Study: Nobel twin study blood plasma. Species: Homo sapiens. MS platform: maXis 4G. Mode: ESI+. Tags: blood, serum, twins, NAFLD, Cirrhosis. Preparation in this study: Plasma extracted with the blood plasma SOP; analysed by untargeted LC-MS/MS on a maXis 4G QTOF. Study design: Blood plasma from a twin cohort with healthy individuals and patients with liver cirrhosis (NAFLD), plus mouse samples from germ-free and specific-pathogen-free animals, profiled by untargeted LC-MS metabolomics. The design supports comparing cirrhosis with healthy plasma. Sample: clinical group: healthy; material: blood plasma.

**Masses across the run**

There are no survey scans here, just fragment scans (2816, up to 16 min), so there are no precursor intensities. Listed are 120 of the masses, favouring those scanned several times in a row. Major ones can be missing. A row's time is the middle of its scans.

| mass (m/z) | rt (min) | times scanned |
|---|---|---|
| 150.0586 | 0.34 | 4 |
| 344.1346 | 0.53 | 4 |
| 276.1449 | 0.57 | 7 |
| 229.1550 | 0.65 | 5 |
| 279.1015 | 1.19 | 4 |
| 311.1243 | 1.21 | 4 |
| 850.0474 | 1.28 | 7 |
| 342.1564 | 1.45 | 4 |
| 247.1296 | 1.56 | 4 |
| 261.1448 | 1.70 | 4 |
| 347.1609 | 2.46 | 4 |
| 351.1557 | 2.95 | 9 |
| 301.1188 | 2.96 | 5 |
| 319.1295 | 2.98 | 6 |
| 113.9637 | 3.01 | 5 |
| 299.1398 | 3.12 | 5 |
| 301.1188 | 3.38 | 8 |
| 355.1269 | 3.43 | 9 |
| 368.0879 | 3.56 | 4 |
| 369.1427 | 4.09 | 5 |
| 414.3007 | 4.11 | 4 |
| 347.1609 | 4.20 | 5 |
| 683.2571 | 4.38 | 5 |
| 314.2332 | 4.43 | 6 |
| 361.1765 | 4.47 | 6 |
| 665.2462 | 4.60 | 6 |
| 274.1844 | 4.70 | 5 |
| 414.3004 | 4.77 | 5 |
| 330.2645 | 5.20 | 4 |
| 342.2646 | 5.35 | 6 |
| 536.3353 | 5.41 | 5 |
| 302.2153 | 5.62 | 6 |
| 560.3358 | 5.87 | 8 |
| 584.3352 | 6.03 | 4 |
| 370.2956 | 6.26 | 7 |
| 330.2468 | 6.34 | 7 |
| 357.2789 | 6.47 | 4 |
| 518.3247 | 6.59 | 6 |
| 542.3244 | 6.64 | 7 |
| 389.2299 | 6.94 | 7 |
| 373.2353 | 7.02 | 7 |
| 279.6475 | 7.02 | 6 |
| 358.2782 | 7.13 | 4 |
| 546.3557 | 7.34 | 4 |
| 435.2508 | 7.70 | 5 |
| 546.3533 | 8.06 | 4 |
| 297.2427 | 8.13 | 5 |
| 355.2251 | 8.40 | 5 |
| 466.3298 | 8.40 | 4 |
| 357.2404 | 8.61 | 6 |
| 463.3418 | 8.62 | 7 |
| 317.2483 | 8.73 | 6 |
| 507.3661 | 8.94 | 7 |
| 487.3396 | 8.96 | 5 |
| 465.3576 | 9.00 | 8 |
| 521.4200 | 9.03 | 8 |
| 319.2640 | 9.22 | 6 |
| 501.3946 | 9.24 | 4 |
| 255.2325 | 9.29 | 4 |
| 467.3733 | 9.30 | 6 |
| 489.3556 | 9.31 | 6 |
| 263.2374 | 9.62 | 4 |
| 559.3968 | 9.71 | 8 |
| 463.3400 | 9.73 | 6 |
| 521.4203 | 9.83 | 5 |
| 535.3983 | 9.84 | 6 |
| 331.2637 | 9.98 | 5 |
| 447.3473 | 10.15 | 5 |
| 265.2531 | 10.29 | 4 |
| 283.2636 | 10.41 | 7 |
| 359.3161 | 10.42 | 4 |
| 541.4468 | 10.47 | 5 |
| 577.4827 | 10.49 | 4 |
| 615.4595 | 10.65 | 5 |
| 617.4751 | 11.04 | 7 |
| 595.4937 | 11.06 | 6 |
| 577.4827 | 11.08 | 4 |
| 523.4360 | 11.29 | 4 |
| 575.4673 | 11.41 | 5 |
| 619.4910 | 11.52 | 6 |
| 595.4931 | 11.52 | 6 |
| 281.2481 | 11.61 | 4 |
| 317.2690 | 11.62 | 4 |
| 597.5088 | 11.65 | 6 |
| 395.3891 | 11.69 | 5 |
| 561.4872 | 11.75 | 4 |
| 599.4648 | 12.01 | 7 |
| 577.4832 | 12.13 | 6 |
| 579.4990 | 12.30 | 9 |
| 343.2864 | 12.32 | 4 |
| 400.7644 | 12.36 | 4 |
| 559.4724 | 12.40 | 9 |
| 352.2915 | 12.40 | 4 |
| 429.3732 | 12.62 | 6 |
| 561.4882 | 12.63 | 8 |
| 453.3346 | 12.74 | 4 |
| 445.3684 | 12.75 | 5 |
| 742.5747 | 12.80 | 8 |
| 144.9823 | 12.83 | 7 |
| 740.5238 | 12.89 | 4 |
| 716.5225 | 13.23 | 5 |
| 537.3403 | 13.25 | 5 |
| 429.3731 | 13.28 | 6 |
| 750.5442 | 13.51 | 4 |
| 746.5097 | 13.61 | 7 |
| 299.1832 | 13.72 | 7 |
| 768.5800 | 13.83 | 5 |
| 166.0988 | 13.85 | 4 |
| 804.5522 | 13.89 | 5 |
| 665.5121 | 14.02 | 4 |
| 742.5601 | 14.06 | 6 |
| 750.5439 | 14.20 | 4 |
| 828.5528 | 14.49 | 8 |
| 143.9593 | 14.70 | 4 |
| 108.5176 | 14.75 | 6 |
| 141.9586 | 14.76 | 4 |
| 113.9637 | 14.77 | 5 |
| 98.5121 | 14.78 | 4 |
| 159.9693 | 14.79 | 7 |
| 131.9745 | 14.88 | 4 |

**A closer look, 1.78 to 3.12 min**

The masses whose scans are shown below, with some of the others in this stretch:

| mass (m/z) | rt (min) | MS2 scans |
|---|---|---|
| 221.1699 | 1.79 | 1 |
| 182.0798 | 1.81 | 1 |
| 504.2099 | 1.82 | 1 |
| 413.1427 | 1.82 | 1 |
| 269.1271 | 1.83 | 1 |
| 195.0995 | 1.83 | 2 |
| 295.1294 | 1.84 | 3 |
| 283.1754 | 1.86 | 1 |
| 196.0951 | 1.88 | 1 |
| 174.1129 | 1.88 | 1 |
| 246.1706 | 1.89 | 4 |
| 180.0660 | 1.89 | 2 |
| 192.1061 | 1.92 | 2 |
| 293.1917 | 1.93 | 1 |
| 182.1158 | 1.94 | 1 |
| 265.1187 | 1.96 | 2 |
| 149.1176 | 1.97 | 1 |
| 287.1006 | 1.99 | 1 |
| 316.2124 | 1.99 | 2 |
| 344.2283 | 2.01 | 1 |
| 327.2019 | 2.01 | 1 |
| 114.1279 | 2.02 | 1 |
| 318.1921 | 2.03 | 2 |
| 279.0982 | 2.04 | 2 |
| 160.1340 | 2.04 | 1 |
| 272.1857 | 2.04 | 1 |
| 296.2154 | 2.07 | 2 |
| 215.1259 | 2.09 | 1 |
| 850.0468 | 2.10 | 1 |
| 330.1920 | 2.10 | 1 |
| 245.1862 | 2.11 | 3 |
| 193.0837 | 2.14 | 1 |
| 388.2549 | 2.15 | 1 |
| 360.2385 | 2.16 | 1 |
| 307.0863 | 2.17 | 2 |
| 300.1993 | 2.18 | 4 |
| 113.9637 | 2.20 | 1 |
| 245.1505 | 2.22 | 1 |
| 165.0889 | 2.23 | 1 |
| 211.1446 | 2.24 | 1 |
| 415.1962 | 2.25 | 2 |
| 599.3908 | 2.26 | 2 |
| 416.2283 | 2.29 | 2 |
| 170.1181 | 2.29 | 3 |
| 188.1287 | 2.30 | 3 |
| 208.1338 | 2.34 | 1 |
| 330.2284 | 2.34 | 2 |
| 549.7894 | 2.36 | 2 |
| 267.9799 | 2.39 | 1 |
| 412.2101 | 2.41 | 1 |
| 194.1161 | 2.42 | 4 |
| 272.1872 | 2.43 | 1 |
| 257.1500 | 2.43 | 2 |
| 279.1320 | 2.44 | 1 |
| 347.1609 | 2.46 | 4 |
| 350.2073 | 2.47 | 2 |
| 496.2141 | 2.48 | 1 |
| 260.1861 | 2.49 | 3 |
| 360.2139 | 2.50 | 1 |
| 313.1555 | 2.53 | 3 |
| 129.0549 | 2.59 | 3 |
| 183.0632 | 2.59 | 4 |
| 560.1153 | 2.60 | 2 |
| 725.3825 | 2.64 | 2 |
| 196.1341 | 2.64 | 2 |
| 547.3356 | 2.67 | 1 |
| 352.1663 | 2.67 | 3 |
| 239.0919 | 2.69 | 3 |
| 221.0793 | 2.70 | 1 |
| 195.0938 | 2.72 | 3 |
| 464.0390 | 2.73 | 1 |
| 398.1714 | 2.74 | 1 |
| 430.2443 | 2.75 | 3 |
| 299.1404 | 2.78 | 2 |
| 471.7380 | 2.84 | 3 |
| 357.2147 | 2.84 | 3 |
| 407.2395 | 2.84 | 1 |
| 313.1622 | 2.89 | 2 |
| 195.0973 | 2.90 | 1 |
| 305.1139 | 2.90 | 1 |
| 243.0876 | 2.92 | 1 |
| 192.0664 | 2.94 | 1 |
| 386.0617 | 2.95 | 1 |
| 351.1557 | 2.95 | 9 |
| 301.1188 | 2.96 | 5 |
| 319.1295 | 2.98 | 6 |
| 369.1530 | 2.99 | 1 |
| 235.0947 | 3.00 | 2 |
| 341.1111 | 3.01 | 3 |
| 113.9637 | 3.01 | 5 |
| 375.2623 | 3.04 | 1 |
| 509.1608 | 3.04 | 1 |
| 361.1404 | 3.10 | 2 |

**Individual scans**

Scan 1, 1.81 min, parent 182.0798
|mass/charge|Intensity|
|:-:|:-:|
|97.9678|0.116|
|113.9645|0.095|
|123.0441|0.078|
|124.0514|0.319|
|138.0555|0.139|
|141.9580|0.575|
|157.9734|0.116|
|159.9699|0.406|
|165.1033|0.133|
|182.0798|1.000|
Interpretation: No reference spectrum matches. No formula scored well. Fragments with one fitting formula: 138.0555 C7H8NO2+, 123.0441 C7H7O2+.

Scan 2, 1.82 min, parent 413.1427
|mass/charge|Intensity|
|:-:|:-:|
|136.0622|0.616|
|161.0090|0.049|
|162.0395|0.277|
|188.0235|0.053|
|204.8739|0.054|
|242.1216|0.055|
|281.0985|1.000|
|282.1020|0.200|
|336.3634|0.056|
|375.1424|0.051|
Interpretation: Tentatively N6-Threonylcarbamoyladenosine, CC(O)C(NC(=O)Nc1ncnc2c1ncn2C1OC(CO)C(O)C1O)C(=O)O (C15H20N6O8, [M+H]+). (p = 0.60). Likely class: Purine nucleosides.
Ranked candidates for C15H20N6O8 [M+H]+: N6-Threonylcarbamoyladenosine, CC(O)C(NC(=O)Nc1ncnc2c1ncn2C1OC(CO)C(O)C1O)C(=O)O 0.60 | CC(O)C(NC(=O)Nc1ncnc2c1ncn2C1(CO)OCC(O)C1O)C(=O)O 0.06 | CC(O)C(NC(=O)Nc1ncnc2c1ncn2C1(O)COC(CO)C1O)C(=O)O 0.04 | other 0.30
Peak formulas, by exact mass: 136.0622: C5H6N5+ | 162.0395: C5H8NO5+

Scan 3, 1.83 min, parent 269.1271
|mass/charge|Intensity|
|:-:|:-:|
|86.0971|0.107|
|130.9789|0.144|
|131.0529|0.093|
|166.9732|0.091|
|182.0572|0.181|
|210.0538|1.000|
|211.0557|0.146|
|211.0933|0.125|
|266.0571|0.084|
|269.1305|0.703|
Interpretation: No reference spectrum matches. No formula scored well. Neutral losses: C3H9N to 210.0538. Fragments with one fitting formula: 86.0971 C5H12N+.

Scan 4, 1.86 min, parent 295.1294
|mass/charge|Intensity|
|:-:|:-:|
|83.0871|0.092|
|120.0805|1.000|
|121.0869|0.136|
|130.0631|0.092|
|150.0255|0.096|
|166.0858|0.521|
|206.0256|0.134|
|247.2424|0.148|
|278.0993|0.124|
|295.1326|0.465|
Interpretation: Tentatively Glutamylphenylalanine, NC(CCC(=O)NC(Cc1ccccc1)C(=O)O)C(=O)O (C14H18N2O5, [M+H]+). (p = 0.58).
Ranked candidates for C14H18N2O5 [M+H]+: Glutamylphenylalanine, NC(CCC(=O)NC(Cc1ccccc1)C(=O)O)C(=O)O 0.58 | other 0.42
Peak formulas, by exact mass: 120.0805: C8H10N+ | 121.0869: C5H13O3+ | 166.0858: C9H12NO2+

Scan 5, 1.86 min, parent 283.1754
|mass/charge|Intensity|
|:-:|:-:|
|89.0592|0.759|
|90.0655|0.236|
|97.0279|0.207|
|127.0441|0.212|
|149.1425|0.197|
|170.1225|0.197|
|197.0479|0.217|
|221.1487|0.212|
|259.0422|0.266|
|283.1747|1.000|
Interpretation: Ion formula C12H27O7+; adduct and structure open. A better scan would help confirm this. Some main peaks are unassigned, so the spectrum may be mixed.

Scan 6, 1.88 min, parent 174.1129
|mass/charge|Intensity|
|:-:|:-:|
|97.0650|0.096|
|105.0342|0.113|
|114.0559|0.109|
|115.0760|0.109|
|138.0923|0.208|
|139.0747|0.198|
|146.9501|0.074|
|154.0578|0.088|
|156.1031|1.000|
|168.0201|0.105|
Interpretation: C8H16NO3+; most likely C8H15NO3 as [M+H]+. No structure assigned.

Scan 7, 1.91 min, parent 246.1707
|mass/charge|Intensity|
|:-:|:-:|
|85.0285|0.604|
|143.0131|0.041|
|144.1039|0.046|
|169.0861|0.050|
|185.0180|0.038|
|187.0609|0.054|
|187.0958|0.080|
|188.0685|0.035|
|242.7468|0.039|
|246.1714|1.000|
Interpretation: Ion formula C12H24NO4+; adduct and structure open. (p = 0.98).
Peak formulas, by exact mass: 85.0285: C4H5O2+ | 169.0861: C9H13O3+ | 187.0958: C9H15O4+ (loss of C3H9N) | 246.1714: precursor

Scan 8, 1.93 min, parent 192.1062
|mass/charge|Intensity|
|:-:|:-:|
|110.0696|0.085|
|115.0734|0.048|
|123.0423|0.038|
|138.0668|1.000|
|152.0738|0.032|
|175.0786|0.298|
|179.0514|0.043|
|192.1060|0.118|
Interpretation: Tentative composition C8H18NO2S+. A better scan would help confirm this. Some main peaks are unassigned, so the spectrum may be mixed.

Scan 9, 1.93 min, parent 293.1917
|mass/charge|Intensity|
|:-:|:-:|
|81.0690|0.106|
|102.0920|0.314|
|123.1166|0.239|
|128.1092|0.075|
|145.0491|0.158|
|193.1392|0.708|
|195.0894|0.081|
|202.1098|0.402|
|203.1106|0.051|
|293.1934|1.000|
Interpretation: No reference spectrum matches. No formula scored well. Fragments with one fitting formula: 123.1166 C9H15+, 102.0920 C5H12NO+.

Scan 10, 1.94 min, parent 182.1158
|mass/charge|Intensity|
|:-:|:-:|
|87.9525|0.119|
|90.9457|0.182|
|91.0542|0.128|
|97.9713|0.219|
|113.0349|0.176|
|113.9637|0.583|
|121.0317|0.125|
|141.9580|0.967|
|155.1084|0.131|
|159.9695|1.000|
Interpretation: Tentative composition C8H17NNaO2+. This ion alone may not settle the call. Some main peaks are unassigned, so the spectrum may be mixed.

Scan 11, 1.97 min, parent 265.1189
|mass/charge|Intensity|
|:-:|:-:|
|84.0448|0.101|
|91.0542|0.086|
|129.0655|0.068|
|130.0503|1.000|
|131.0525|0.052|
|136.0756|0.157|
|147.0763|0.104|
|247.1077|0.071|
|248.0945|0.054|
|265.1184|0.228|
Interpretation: [M+H]+ of Phenylacetylglutamine (C13H16N2O4); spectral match. N=C(O)CCC(N=C(O)Cc1ccccc1)C(=O)O.
Peak formulas, by exact mass: 84.0448: C4H6NO+ | 91.0542: C7H7+ benzyl/tropylium | 129.0655: C5H9N2O2+ | 130.0503: C5H8NO3+ from *C(CCC(=N)O)C(=O)O | 136.0756: C8H10NO+ from *N=C(O)Cc1ccccc1 | 147.0763: C5H11N2O3+ | 247.1077: C13H15N2O3+ (loss of H2O) | 265.1184: precursor

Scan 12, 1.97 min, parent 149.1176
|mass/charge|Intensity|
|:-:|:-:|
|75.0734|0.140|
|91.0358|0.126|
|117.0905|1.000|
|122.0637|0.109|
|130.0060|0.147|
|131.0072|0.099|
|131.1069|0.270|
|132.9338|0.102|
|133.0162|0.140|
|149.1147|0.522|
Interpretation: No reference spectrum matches. Ranked ion formulas (unconfirmed): C7H17O3+, score 0.86. The first would be C7H16O3 as [M+H]+. Under C7H17O3+: assigned product ions: 131.1069 C7H15O2+, 117.0905 C6H13O2+. Neutral losses: H2O to 131.1069, CH4O to 117.0905.

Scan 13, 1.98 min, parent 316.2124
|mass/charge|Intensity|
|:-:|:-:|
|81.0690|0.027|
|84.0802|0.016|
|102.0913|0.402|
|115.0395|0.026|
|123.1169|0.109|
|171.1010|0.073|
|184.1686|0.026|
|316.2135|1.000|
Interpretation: C16H30NO5+; most likely C16H29NO5 as [M+H]+. No structure assigned. (p = 0.88).
Ranked candidates for C16H29NO5 [M+H]+: COC(=O)CCC(=O)OCCN1C(C)(C)CC(O)CC1(C)C 0.06 | CC1(C)CC(OC(=O)CCCC(=O)O)CC(C)(C)N1CCO (in silico) 0.03 | COC(=O)CCC(=O)OC1CC(C)(C)N(CCO)C(C)(C)C1 (in silico) 0.03 | other 0.88
Peak formulas, by exact mass: 81.0690: C6H9+ | 102.0913: C5H12NO+ | 115.0395: C5H7O3+ | 123.1169: C9H15+ | 171.1010: C9H15O3+ | 184.1686: C11H22NO+ | 316.2135: precursor

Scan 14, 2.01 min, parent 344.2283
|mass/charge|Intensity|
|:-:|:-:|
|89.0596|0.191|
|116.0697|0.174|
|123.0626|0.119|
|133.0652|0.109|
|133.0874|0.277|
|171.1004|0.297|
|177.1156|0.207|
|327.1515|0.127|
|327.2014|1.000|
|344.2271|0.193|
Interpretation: Ion formula C14H34NO8+; adduct and structure open. A better scan would help confirm this. (p = 0.98).
Peak formulas, by exact mass: 89.0596: C4H9O2+ | 133.0652: C9H9O+ | 177.1156: C11H15NO+• | 327.2014: C14H31O8+ (loss of NH3) | 344.2271: precursor

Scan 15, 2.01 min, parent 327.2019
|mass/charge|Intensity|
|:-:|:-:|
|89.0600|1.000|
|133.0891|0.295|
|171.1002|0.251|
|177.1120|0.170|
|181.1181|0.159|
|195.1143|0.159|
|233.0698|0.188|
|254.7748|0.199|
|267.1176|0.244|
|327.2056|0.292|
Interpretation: Tentatively heptaethylene glycol, OCCOCCOCCOCCOCCOCCOCCO (C14H30O8, [M+H]+). Some main peaks are unassigned, so the spectrum may be mixed.

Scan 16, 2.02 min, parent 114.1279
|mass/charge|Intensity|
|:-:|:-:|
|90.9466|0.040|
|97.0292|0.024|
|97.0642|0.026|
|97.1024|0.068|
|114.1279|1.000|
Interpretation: Ion formula C7H16N+; adduct and structure open.

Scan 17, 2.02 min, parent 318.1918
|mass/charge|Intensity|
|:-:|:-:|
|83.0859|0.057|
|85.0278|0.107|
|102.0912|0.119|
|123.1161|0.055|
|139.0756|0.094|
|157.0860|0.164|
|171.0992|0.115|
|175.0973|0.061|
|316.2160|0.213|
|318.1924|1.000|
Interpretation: Tentative composition C15H28NO6+. (p = 0.88).
Peak formulas, by exact mass: 83.0859: C6H11+ | 85.0278: C4H5O2+ | 102.0912: C5H12NO+ | 123.1161: C9H15+ | 139.0756: C8H11O2+ | 157.0860: C8H13O3+ | 175.0973: C8H15O4+ | 318.1924: precursor

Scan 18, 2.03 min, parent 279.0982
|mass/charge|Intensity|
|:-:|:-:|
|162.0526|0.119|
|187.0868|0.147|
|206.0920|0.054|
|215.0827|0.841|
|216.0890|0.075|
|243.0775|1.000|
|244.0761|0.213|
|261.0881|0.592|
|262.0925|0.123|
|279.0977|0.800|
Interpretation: Tentative composition C13H15N2O5+. A better scan would help confirm this.

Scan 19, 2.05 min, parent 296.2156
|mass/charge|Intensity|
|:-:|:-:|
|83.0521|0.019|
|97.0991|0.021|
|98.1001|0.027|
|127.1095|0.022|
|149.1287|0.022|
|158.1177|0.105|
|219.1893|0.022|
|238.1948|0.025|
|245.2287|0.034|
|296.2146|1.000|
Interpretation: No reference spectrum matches. No formula scored well.

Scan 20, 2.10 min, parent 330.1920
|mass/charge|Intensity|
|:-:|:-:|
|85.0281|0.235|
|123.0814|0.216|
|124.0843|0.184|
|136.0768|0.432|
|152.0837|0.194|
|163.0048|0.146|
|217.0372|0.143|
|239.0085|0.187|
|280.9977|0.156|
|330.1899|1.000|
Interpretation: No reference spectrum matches. No formula scored well. Fragments with one fitting formula: 85.0281 C4H5O2+.

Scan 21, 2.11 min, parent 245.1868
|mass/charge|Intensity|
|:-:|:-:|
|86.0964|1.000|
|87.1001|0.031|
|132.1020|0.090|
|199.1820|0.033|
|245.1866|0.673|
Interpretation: C12H25N2O3+; most likely C12H24N2O3 as [M+H]+. No structure assigned. (p = 0.99).
Ranked candidates for C12H24N2O3 [M+H]+: Isoleucylisoleucine, CCC(C)C(N)C(=O)NC(C(=O)O)C(C)CC 0.06 | Leucylleucine, CC(C)CC(N)C(=O)NC(CC(C)C)C(=O)O 0.05 | H-Leu-Ile-OH, CCC(C)C(NC(=O)C(N)CC(C)C)C(=O)O 0.05 | H-Ile-Leu-OH, CCC(C)C(N)C(=O)NC(CC(C)C)C(=O)O 0.04 | other 0.80
Peak formulas, by exact mass: 86.0964: C5H12N+ | 132.1020: C6H14NO2+ | 245.1866: precursor

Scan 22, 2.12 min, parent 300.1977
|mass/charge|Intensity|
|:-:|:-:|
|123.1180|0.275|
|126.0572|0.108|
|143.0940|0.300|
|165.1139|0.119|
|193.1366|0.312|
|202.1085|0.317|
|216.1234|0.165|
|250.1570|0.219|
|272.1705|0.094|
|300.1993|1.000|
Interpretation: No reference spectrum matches. No formula scored well.

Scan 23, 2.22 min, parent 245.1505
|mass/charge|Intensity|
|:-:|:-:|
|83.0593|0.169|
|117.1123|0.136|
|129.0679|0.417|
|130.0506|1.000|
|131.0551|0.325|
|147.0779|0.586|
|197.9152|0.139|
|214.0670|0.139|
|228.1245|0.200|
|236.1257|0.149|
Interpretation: [M+H]+ of C11H20N2O4; probably hexanoylglutamine, CCCCCC(=O)NC(CCC(N)=O)C(=O)O or a near isomer.

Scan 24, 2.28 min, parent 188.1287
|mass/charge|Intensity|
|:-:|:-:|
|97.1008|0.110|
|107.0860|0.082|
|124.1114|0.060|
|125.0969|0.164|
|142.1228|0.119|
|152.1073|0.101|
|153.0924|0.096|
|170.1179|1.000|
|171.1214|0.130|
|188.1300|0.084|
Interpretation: C9H18NO3+; most likely C9H17NO3 as [M+H]+. No structure assigned. (p = 0.96).
Ranked candidates for C9H17NO3 [M+H]+: 9-amino-9-oxononanoic acid, NC(=O)CCCCCCCC(=O)O 0.44 | 8-amino-7-oxononanoic acid, CC(N)C(=O)CCCCCC(=O)O 0.07 | 8-amino-2-methyl-8-oxooctanoic acid, CC(CCCCCC(N)=O)C(=O)O 0.05 | other 0.44
Peak formulas, by exact mass: 97.1008: C7H13+ (loss of C2H5NO3) | 107.0860: C8H11+ | 124.1114: C8H14N+ (loss of CH2O2 + H2O) | 125.0969: C8H13O+ (loss of CH5NO2) | 142.1228: C8H16NO+ (loss of CH2O2) | 152.1073: C9H14NO+ (loss of 2 H2O) | 170.1179: C9H16NO2+ (loss of H2O) | 188.1300: precursor

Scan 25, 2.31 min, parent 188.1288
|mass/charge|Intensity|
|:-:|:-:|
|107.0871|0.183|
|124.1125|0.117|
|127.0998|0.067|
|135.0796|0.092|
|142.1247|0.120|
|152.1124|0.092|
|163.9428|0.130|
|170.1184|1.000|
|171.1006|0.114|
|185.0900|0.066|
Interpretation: C9H18NO3+; most likely C9H17NO3 as [M+H]+. No structure assigned. (p = 0.93).
Ranked candidates for C9H17NO3 [M+H]+: 8-amino-7-oxononanoic acid, CC(N)C(=O)CCCCCC(=O)O 0.33 | 9-amino-9-oxononanoic acid, NC(=O)CCCCCCCC(=O)O 0.08 | 9-amino-8-oxononanoic acid, NCC(=O)CCCCCCC(=O)O 0.03 | other 0.56
Peak formulas, by exact mass: 124.1125: C8H14N+ (loss of CH2O2 + H2O) | 135.0796: C9H11O+ (loss of 2 H2O + NH3) | 170.1184: C9H16NO2+ (loss of H2O) | 171.1006: C9H15O3+ (loss of NH3)

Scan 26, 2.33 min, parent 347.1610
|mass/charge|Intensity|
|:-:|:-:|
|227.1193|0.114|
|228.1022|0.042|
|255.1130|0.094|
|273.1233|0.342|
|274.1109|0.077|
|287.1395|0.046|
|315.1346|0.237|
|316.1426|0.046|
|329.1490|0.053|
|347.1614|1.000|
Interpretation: Ion formula C18H23N2O5+; adduct and structure open. (p = 0.99).
Peak formulas, by exact mass: 228.1022: C14H14NO2+ | 255.1130: C15H15N2O2+ (loss of C3H8O3) | 273.1233: C15H17N2O3+ (loss of C3H6O2) | 274.1109: C18H14N2O+• | 287.1395: C16H19N2O3+ (loss of C2H4O2) | 315.1346: C17H19N2O4+ (loss of CH4O) | 316.1426: C17H20N2O4+• | 329.1490: C18H21N2O4+ (loss of H2O) | 347.1614: precursor

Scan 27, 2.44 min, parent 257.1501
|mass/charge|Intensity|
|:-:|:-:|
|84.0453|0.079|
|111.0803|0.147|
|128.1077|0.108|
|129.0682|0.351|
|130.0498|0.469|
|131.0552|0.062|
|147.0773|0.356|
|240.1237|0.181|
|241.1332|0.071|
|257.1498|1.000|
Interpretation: Ion formula C12H21N2O4+; adduct and structure open. (p = 0.97).
Peak formulas, by exact mass: 84.0453: C4H6NO+ | 111.0803: C7H11O+ | 128.1077: C7H14NO+ | 130.0498: C5H8NO3+ | 147.0773: C5H11N2O3+ | 240.1237: C12H18NO4+ (loss of NH3) | 257.1498: precursor

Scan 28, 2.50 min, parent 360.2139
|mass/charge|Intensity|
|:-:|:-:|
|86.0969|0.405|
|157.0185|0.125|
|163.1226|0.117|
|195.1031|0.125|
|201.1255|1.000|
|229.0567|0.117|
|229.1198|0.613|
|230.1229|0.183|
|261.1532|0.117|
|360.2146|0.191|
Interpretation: Tentative composition C16H30N3O6+. The call may need more than this one scan.

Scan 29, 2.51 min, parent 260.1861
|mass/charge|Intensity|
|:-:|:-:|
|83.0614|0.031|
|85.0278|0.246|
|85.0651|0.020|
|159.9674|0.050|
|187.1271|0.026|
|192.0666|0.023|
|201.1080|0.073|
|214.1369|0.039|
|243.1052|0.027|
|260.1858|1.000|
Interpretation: Ion formula C13H26NO4+; adduct and structure open. (p = 0.96).
Peak formulas, by exact mass: 85.0278: C4H5O2+ | 85.0651: C5H9O+ | 260.1858: precursor

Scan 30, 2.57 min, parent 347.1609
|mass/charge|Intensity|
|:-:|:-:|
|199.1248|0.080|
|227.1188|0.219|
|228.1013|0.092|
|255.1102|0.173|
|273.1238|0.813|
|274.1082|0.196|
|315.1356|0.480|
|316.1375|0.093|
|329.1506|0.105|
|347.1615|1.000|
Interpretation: Ion formula C18H23N2O5+; adduct and structure open. (p = 0.99).
Peak formulas, by exact mass: 227.1188: C14H15N2O+ | 228.1013: C14H14NO2+ | 255.1102: C12H17NO5+• | 273.1238: C15H17N2O3+ (loss of C3H6O2) | 274.1082: C15H16NO4+ (loss of C3H7NO) | 329.1506: C18H21N2O4+ (loss of H2O) | 347.1615: precursor

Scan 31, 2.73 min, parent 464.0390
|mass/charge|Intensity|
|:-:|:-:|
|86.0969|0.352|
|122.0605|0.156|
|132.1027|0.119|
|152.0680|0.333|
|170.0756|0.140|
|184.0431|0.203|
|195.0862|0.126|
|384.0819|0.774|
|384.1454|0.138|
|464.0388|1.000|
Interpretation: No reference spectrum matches. No formula scored well. Neutral losses: SO3 to 384.0819. Fragments with one fitting formula: 122.0605 C7H8NO+, 86.0969 C5H12N+. Commonly read as 86.0969 (leucine or isoleucine immonium), though other structures fit.

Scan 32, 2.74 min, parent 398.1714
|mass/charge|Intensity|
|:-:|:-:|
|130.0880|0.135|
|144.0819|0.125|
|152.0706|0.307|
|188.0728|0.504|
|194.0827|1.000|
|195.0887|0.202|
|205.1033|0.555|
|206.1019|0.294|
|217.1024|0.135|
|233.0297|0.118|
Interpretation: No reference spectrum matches. No formula scored well. Fragments with one fitting formula: 152.0706 C8H10NO2+.

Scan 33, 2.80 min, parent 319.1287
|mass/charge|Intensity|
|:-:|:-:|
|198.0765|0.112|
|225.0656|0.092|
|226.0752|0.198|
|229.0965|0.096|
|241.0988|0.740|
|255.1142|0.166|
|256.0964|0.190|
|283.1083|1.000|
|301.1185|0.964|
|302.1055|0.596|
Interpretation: C16H19N2O5+; most likely C16H18N2O5 as [M+H]+. No structure assigned. (p = 0.94).
Ranked candidates for C16H18N2O5 [M+H]+: C=CC1=C(C)C(=O)NC1(O)C=C1NC(=O)C(CCC(=O)O)=C1C 0.19 | C=CC1=C(C)C(=O)NC1=CC1(O)NC(=O)C(CCC(=O)O)=C1C 0.08 | C=CC1=C(C)C(O)(C=C2NC(=O)C(CCC(=O)O)=C2C)NC1=O 0.06 | other 0.67
Peak formulas, by exact mass: 198.0765: C9H12NO4+ | 225.0656: C13H9N2O2+ | 229.0965: C13H13N2O2+ (loss of C3H6O3) | 256.0964: C15H14NO3+ (loss of CH5NO2) | 283.1083: C16H15N2O3+ (loss of 2 H2O) | 301.1185: C16H17N2O4+ (loss of H2O)

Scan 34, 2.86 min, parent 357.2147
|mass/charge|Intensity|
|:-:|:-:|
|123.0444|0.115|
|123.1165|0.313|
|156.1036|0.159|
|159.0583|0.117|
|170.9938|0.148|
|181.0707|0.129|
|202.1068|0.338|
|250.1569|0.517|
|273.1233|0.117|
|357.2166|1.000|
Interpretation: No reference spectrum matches. No formula scored well. Fragments with one fitting formula: 123.1165 C9H15+, 123.0444 C7H7O2+.

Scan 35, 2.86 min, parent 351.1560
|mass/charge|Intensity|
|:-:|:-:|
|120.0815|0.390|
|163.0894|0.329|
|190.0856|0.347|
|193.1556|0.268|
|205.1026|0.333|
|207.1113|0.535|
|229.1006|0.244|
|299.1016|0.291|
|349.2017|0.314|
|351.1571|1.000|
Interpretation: Tentative composition C17H23N2O6+. A better scan would help confirm this.

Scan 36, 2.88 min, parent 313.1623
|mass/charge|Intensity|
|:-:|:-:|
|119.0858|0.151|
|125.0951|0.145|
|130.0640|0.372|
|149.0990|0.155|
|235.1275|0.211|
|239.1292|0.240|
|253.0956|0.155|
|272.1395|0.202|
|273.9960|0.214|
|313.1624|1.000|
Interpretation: Tentative composition C14H26NaO6+. This ion alone may not settle the call. Some main peaks are unassigned, so the spectrum may be mixed.

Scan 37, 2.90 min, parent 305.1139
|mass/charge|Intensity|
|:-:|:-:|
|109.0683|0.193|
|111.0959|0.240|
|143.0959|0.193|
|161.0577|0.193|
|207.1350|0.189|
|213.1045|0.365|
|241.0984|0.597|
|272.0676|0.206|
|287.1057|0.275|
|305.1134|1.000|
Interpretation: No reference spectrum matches. No formula scored well. Neutral losses: CH2O2 + H2O to 241.0984.

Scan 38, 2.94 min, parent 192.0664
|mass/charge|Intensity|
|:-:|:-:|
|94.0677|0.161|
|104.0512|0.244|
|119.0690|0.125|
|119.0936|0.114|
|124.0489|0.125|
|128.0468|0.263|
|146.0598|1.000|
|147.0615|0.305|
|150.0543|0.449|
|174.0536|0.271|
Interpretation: Ion formula C10H10NO3+; adduct and structure open. (p = 0.97).
Peak formulas, by exact mass: 146.0598: C9H8NO+ (loss of CH2O2) | 150.0543: C8H8NO2+ (loss of C2H2O)

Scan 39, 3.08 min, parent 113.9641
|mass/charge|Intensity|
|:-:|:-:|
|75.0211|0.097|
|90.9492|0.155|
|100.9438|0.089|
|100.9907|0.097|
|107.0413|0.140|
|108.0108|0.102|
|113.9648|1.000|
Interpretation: Reads as iron adduct ion (FeC2H4NO+). A better scan would help confirm this. (p = 0.94)

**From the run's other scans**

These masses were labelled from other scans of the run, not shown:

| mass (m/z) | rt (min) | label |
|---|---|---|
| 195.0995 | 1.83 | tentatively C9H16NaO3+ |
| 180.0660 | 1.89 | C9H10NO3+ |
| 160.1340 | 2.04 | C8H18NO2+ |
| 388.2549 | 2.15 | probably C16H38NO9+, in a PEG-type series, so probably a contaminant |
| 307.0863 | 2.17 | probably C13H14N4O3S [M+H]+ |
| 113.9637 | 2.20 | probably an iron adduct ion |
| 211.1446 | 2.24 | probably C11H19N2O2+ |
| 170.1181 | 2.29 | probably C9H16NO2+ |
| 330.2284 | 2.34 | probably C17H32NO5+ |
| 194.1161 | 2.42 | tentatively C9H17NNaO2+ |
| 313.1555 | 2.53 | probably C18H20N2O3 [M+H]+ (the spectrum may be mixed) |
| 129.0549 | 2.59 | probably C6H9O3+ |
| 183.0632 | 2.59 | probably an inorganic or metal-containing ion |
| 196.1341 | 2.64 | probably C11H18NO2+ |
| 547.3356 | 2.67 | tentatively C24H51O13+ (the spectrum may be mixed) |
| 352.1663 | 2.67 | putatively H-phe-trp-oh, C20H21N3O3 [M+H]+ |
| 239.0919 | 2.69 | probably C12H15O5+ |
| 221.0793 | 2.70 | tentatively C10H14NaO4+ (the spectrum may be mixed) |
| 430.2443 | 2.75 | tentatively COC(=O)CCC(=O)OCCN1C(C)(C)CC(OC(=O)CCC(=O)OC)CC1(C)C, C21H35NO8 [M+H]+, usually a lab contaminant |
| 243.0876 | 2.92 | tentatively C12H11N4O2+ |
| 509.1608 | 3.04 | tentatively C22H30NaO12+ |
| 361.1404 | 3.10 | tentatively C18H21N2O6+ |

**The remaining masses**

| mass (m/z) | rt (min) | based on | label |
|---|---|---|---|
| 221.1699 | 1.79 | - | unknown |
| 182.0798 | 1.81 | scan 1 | unknown |
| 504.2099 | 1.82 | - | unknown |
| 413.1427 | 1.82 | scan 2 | tentatively N6-Threonylcarbamoyladenosine, C15H20N6O8 [M+H]+ |
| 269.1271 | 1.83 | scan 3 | unknown |
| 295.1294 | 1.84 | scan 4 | tentatively Glutamylphenylalanine, C14H18N2O5 [M+H]+ |
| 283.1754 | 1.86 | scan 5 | probably C12H27O7+ (the spectrum may be mixed) |
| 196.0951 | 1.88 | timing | probably [M+Na]+ of the molecule that gives 174.1129 (C8H15NO3) |
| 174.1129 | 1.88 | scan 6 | probably C8H15NO3 [M+H]+ |
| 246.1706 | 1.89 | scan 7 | C12H24NO4+ |
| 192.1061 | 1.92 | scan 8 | tentatively C8H18NO2S+ (the spectrum may be mixed) |
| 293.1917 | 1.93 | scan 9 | unknown |
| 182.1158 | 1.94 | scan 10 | tentatively C8H17NNaO2+ (the spectrum may be mixed) |
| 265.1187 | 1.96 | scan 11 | putatively Phenylacetylglutamine, C13H16N2O4 [M+H]+ |
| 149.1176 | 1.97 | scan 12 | unknown |
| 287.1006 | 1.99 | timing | probably [M+Na]+ of the molecule that gives 265.1187 (putatively Phenylacetylglutamine) |
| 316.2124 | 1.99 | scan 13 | probably C16H29NO5 [M+H]+ |
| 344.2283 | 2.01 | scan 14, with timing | probably [M+NH4]+ of the molecule that gives 327.2019 (tentatively heptaethylene glycol), usually a lab contaminant |
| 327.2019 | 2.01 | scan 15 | tentatively heptaethylene glycol, C14H30O8 [M+H]+ (the spectrum may be mixed), usually a lab contaminant |
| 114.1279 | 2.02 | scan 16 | probably C7H16N+ |
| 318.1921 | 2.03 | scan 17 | tentatively C15H28NO6+ |
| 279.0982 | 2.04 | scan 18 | tentatively C13H15N2O5+ |
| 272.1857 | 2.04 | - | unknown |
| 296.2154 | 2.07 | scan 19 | unknown |
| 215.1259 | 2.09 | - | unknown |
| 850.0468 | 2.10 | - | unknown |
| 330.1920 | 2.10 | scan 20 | unknown |
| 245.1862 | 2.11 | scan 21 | probably C12H24N2O3 [M+H]+ |
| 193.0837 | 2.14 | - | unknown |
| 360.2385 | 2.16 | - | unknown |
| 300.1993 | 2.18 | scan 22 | unknown |
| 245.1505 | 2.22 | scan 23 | likely hexanoylglutamine or an isomer, C11H20N2O4 [M+H]+ |
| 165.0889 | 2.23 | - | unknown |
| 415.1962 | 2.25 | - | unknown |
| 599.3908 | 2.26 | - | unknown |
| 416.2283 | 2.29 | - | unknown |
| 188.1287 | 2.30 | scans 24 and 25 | probably C9H17NO3 [M+H]+ |
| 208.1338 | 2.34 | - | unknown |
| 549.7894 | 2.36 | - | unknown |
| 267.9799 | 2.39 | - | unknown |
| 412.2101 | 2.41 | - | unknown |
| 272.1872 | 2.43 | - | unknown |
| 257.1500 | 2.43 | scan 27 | C12H21N2O4+ |
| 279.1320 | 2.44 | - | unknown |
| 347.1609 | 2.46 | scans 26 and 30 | C18H23N2O5+ |
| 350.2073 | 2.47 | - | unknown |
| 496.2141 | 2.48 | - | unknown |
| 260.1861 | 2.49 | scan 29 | C13H26NO4+ |
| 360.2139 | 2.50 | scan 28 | tentatively C16H30N3O6+ |
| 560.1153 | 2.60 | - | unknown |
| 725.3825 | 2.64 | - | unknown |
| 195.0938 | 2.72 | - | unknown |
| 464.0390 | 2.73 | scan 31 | unknown |
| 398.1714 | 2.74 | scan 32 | unknown |
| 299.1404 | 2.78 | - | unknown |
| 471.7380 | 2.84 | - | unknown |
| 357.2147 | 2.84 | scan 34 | unknown |
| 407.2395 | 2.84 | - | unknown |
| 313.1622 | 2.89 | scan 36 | tentatively C14H26NaO6+ (the spectrum may be mixed) |
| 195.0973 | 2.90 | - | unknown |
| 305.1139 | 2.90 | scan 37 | unknown |
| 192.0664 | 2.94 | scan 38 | C10H10NO3+ |
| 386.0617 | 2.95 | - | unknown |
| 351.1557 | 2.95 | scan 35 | tentatively C17H23N2O6+ |
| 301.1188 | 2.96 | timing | probably [M+H-H2O]+ of the molecule that gives 319.1295 (C16H18N2O5) |
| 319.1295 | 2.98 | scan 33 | probably C16H18N2O5 [M+H]+ |
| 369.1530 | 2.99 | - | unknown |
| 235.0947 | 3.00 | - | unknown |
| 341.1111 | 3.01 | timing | probably [M+Na]+ of the molecule that gives 319.1295 (C16H18N2O5) |
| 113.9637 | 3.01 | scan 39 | probably an iron adduct ion |
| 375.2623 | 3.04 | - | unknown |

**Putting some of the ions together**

- At 1.88 min, 2 masses probably come from one molecule, C8H15NO3: 174.1129 [M+H]+ and 196.0951 [M+Na]+.
- At 1.96 min, 2 masses probably come from one molecule, putatively Phenylacetylglutamine (C13H16N2O4): 265.1187 [M+H]+ and 287.1006 [M+Na]+.
- At 2.01 min, 2 masses probably come from one molecule, tentatively heptaethylene glycol (C14H30O8), usually a lab contaminant: 327.2019 [M+H]+ and 344.2283 [M+NH4]+.
- At 2.98 min, 3 masses probably come from one molecule, C16H18N2O5: 319.1295 [M+H]+, 341.1111 [M+Na]+ and 301.1188 [M+H-H2O]+.